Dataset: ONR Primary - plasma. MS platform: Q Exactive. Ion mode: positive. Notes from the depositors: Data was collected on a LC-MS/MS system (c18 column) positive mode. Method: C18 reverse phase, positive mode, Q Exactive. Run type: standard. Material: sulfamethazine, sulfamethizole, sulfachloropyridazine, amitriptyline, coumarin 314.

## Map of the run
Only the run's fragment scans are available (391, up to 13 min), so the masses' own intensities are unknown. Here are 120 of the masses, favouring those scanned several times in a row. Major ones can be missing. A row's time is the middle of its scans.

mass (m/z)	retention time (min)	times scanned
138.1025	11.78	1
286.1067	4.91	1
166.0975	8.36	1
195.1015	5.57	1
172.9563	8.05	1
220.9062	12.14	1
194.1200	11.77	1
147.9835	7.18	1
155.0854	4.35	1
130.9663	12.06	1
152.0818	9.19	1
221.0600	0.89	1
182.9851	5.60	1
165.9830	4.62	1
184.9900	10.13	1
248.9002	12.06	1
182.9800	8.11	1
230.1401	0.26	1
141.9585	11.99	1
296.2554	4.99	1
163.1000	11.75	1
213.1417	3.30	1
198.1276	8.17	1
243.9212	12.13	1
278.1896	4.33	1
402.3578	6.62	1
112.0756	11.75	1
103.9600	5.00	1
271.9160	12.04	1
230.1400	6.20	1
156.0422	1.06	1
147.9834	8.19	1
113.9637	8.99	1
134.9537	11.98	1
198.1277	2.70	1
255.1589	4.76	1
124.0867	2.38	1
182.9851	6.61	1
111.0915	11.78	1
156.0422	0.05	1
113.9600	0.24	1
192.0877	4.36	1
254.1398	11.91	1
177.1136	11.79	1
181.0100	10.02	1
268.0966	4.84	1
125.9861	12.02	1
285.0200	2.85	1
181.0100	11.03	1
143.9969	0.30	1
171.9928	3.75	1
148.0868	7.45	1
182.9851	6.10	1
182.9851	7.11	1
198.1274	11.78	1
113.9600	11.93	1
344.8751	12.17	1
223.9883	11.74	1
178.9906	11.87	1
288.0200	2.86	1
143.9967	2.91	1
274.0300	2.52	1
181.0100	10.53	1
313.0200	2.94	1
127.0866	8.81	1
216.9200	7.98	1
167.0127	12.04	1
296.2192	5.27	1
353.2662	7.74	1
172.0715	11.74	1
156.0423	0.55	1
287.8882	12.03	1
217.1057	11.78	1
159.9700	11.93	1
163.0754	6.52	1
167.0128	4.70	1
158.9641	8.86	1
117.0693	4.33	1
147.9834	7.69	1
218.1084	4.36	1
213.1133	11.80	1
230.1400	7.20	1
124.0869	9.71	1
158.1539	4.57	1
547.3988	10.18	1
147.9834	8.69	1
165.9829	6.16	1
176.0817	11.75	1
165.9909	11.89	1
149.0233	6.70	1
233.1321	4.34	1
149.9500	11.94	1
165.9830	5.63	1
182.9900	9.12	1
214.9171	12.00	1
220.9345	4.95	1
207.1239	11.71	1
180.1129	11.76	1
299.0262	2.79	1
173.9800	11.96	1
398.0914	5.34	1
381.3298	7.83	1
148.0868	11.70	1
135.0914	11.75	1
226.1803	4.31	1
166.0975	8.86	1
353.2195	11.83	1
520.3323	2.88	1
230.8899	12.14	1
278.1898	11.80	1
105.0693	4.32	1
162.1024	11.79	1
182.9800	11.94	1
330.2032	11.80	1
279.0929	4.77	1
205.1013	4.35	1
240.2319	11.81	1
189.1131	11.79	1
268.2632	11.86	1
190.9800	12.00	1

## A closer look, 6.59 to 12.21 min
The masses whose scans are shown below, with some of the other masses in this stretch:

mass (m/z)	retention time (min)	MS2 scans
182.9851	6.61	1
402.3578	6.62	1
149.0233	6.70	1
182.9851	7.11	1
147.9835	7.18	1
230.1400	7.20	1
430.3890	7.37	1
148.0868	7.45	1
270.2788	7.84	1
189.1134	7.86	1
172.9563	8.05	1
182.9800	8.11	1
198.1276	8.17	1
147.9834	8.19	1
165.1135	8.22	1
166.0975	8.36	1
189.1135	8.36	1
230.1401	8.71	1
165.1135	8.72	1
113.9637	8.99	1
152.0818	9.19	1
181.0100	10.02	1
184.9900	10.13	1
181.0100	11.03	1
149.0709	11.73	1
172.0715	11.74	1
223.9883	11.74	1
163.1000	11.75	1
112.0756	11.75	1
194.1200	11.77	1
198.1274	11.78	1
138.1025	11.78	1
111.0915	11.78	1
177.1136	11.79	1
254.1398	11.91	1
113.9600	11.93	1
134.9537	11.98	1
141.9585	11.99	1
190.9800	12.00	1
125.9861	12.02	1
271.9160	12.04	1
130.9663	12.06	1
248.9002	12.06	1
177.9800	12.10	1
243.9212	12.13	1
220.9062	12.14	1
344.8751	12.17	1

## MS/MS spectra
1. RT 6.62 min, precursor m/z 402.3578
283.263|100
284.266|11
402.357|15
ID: Likely 2-hexadecanoyloxyethyl-bis(2-hydroxyethyl)-methylazanium, CCCCCCCCCCCCCCCC(=O)OCC[N+](C)(CCO)CCO or a close isomer (C23H48NO4, [M]+).
Peak assignments: 283.263 C18H35O2+; 402.357 C23H48NO4+ (precursor)

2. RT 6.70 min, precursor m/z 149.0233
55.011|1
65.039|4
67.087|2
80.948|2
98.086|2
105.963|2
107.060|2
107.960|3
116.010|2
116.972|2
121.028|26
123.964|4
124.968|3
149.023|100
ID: Composition C8H5O3+; not identified further.
Peak assignments: 65.039 C5H5+ (loss of C3O3); 121.028 C7H5O2+ (loss of CO); 149.023 C8H5O3+ (precursor)

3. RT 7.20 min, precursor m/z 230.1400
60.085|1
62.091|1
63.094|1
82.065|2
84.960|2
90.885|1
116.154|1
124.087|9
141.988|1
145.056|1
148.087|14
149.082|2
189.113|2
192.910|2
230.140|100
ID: Composition C12H16N5+; not identified further.
Peak assignments: 82.065 C5H8N+; 124.087 C6H10N3+; 148.087 C8H10N3+ (loss of C4H6N2); 149.082 C7H9N4+ (loss of C5H7N); 189.113 C10H13N4+ (loss of C2H3N); 230.140 C12H16N5+ (precursor)

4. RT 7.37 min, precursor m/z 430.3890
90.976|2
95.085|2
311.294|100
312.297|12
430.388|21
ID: Tentatively bis(2-hydroxyethyl)-methyl-(2-octadecanoyloxyethyl)azanium, CCCCCCCCCCCCCCCCCC(=O)OCC[N+](C)(CCO)CCO or a related isomer (C25H52NO4, [M]+).
Peak assignments: 311.294 C20H39O2+; 430.388 C25H52NO4+ (precursor)

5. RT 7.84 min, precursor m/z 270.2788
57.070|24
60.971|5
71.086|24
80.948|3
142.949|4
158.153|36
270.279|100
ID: Ion C17H36NO+, likely [M+H]+ of C17H35NO; structure open.
Candidates for C17H35NO [M+H]+, with the chance of each: N,N-bis(2-ethylhexyl)formamide, CCCCC(CC)CN(C=O)CC(CC)CCCC: 0.28; N,N-dioctylformamide, CCCCCCCCN(C=O)CCCCCCCC: 0.06; N-octylnonanamide, CCCCCCCCNC(=O)CCCCCCCC: 0.04; other: 0.62
Peak assignments: 57.070 C4H9+; 71.086 C5H11+; 158.153 C9H20NO+; 270.279 C17H36NO+ (precursor)

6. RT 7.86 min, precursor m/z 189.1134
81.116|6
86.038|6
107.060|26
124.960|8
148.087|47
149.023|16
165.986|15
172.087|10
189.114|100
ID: Composition C10H13N4+; not identified further.
Peak assignments: 107.060 C6H7N2+ (loss of C4H6N2); 148.087 C8H10N3+ (loss of C2H3N); 172.087 C10H10N3+ (loss of NH3); 189.114 C10H13N4+ (precursor)

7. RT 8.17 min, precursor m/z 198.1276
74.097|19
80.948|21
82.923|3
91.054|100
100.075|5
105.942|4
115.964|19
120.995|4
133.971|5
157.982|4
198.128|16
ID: Composition C14H16N+; not identified further. Class: Benzene and substituted derivatives.
Peak assignments: 91.054 C7H7+; 198.128 C14H16N+ (precursor)

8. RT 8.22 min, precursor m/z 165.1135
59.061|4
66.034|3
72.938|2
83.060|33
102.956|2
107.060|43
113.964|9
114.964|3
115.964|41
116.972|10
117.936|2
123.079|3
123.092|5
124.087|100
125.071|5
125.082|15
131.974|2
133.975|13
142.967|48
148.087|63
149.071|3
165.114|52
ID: Composition C8H13N4+; not identified further.
Peak assignments: 59.061 C2H7N2+; 83.060 C4H7N2+ (loss of C4H6N2); 107.060 C6H7N2+ (loss of C2H6N2); 123.092 C7H11N2+ (loss of CH2N2); 124.087 C6H10N3+ (loss of C2H3N); 125.082 C5H9N4+ (loss of C3H4); 148.087 C8H10N3+ (loss of NH3); 165.114 C8H13N4+ (precursor)

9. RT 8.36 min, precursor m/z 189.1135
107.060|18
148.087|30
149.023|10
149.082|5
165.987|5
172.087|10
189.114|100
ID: Composition C10H13N4+; not identified further.
Peak assignments: 107.060 C6H7N2+ (loss of C4H6N2); 148.087 C8H10N3+ (loss of C2H3N); 149.082 C7H9N4+ (loss of C3H4); 172.087 C10H10N3+ (loss of NH3); 189.114 C10H13N4+ (precursor)

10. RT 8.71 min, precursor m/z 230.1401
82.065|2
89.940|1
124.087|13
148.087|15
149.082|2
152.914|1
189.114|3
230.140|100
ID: Composition C12H16N5+; not identified further.
Peak assignments: 82.065 C5H8N+; 124.087 C6H10N3+; 148.087 C8H10N3+ (loss of C4H6N2); 149.082 C7H9N4+ (loss of C5H7N); 189.114 C10H13N4+ (loss of C2H3N); 230.140 C12H16N5+ (precursor)

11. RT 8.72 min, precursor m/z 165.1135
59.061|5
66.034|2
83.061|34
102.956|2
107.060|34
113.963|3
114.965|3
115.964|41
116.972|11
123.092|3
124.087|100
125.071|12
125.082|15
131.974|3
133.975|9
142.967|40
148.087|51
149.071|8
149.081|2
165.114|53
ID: Composition C8H13N4+; not identified further.
Peak assignments: 59.061 C2H7N2+; 83.061 C4H7N2+ (loss of C4H6N2); 107.060 C6H7N2+ (loss of C2H6N2); 124.087 C6H10N3+ (loss of C2H3N); 125.082 C5H9N4+ (loss of C3H4); 148.087 C8H10N3+ (loss of NH3); 165.114 C8H13N4+ (precursor)

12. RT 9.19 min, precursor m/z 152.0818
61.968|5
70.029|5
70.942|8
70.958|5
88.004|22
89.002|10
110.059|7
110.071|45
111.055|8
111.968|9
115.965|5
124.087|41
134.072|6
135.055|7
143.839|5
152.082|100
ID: Composition C7H10N3O+; not identified further.
Peak assignments: 70.029 C3H4NO+ (loss of C4H6N2); 110.059 C6H8NO+ (loss of CH2N2); 110.071 C5H8N3+ (loss of C2H2O); 111.055 C5H7N2O+ (loss of C2H3N); 124.087 C6H10N3+ (loss of CO); 134.072 C7H8N3+ (loss of H2O); 135.055 C7H7N2O+ (loss of NH3); 152.082 C7H10N3O+ (precursor)

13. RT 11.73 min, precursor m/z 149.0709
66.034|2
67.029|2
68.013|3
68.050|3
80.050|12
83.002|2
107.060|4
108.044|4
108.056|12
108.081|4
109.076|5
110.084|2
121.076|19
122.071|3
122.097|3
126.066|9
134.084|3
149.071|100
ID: Ion formula probably C8H9N2O+.
Peak assignments: 66.034 C4H4N+ (loss of C4H5NO); 67.029 C3H3N2+ (loss of C5H6O); 68.013 C3H2NO+ (loss of C5H7N); 68.050 C4H6N+ (loss of C4H3NO); 80.050 C5H6N+ (loss of C3H3NO); 107.060 C6H7N2+ (loss of C2H2O); 108.044 C6H6NO+ (loss of C2H3N); 121.076 C7H9N2+ (loss of CO); 149.071 C8H9N2O+ (precursor)

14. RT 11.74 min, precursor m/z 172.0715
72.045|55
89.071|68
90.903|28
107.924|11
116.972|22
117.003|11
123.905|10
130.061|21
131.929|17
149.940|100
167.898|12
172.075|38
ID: Ion formula probably C6H10N3O3+. This spectrum alone may not be enough to confirm it.

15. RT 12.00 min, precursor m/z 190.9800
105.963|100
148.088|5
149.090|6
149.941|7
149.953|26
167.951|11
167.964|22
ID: Likely inorganic or metal-containing ion.

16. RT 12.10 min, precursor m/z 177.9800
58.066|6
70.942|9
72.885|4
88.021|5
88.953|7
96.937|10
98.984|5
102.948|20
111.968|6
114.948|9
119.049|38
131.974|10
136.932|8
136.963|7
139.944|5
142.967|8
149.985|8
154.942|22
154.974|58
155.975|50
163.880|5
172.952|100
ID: Likely inorganic or metal-containing ion.

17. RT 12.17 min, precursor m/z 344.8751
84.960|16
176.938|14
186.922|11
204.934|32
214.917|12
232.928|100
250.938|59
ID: Likely inorganic or metal-containing ion.

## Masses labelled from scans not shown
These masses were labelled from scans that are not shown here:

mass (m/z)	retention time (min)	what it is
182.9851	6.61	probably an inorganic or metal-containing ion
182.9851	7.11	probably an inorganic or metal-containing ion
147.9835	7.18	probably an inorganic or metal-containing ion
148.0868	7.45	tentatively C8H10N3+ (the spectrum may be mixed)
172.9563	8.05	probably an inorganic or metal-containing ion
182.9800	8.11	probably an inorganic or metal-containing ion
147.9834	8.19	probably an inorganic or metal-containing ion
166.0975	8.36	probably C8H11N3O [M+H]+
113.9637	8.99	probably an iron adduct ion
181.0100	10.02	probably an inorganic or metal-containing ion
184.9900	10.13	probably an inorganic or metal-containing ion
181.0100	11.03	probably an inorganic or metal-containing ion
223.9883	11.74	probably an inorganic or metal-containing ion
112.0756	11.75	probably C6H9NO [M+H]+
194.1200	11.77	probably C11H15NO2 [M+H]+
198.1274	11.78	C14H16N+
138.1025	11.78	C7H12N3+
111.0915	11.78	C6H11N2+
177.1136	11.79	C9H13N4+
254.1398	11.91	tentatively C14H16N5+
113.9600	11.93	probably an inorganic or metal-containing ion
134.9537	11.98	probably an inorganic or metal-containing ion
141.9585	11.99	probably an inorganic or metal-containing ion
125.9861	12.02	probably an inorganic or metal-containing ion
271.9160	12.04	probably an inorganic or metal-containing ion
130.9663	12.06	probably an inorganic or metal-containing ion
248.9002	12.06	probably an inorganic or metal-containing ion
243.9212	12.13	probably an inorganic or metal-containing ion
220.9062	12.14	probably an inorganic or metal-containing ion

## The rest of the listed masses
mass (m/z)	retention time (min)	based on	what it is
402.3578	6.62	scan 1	likely 2-hexadecanoyloxyethyl-bis(2-hydroxyethyl)-methylazanium or an isomer, C23H48NO4 [M]+, usually a lab contaminant
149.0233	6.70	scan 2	C8H5O3+
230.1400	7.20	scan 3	C12H16N5+
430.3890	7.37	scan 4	tentatively bis(2-hydroxyethyl)-methyl-(2-octadecanoyloxyethyl)azanium or an isomer, C25H52NO4 [M]+, usually a lab contaminant
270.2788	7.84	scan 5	probably C17H35NO [M+H]+
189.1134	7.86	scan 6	C10H13N4+
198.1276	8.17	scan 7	C14H16N+
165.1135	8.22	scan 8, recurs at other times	C8H13N4+ (perhaps background, or a peak's tail)
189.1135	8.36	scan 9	C10H13N4+
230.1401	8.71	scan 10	C12H16N5+
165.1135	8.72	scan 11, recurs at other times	C8H13N4+ (perhaps background, or a peak's tail)
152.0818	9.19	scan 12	C7H10N3O+
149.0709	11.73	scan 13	tentatively C8H9N2O+
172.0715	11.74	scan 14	tentatively C6H10N3O3+
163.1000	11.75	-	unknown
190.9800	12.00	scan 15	probably an inorganic or metal-containing ion
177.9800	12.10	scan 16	probably an inorganic or metal-containing ion
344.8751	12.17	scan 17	probably an inorganic or metal-containing ion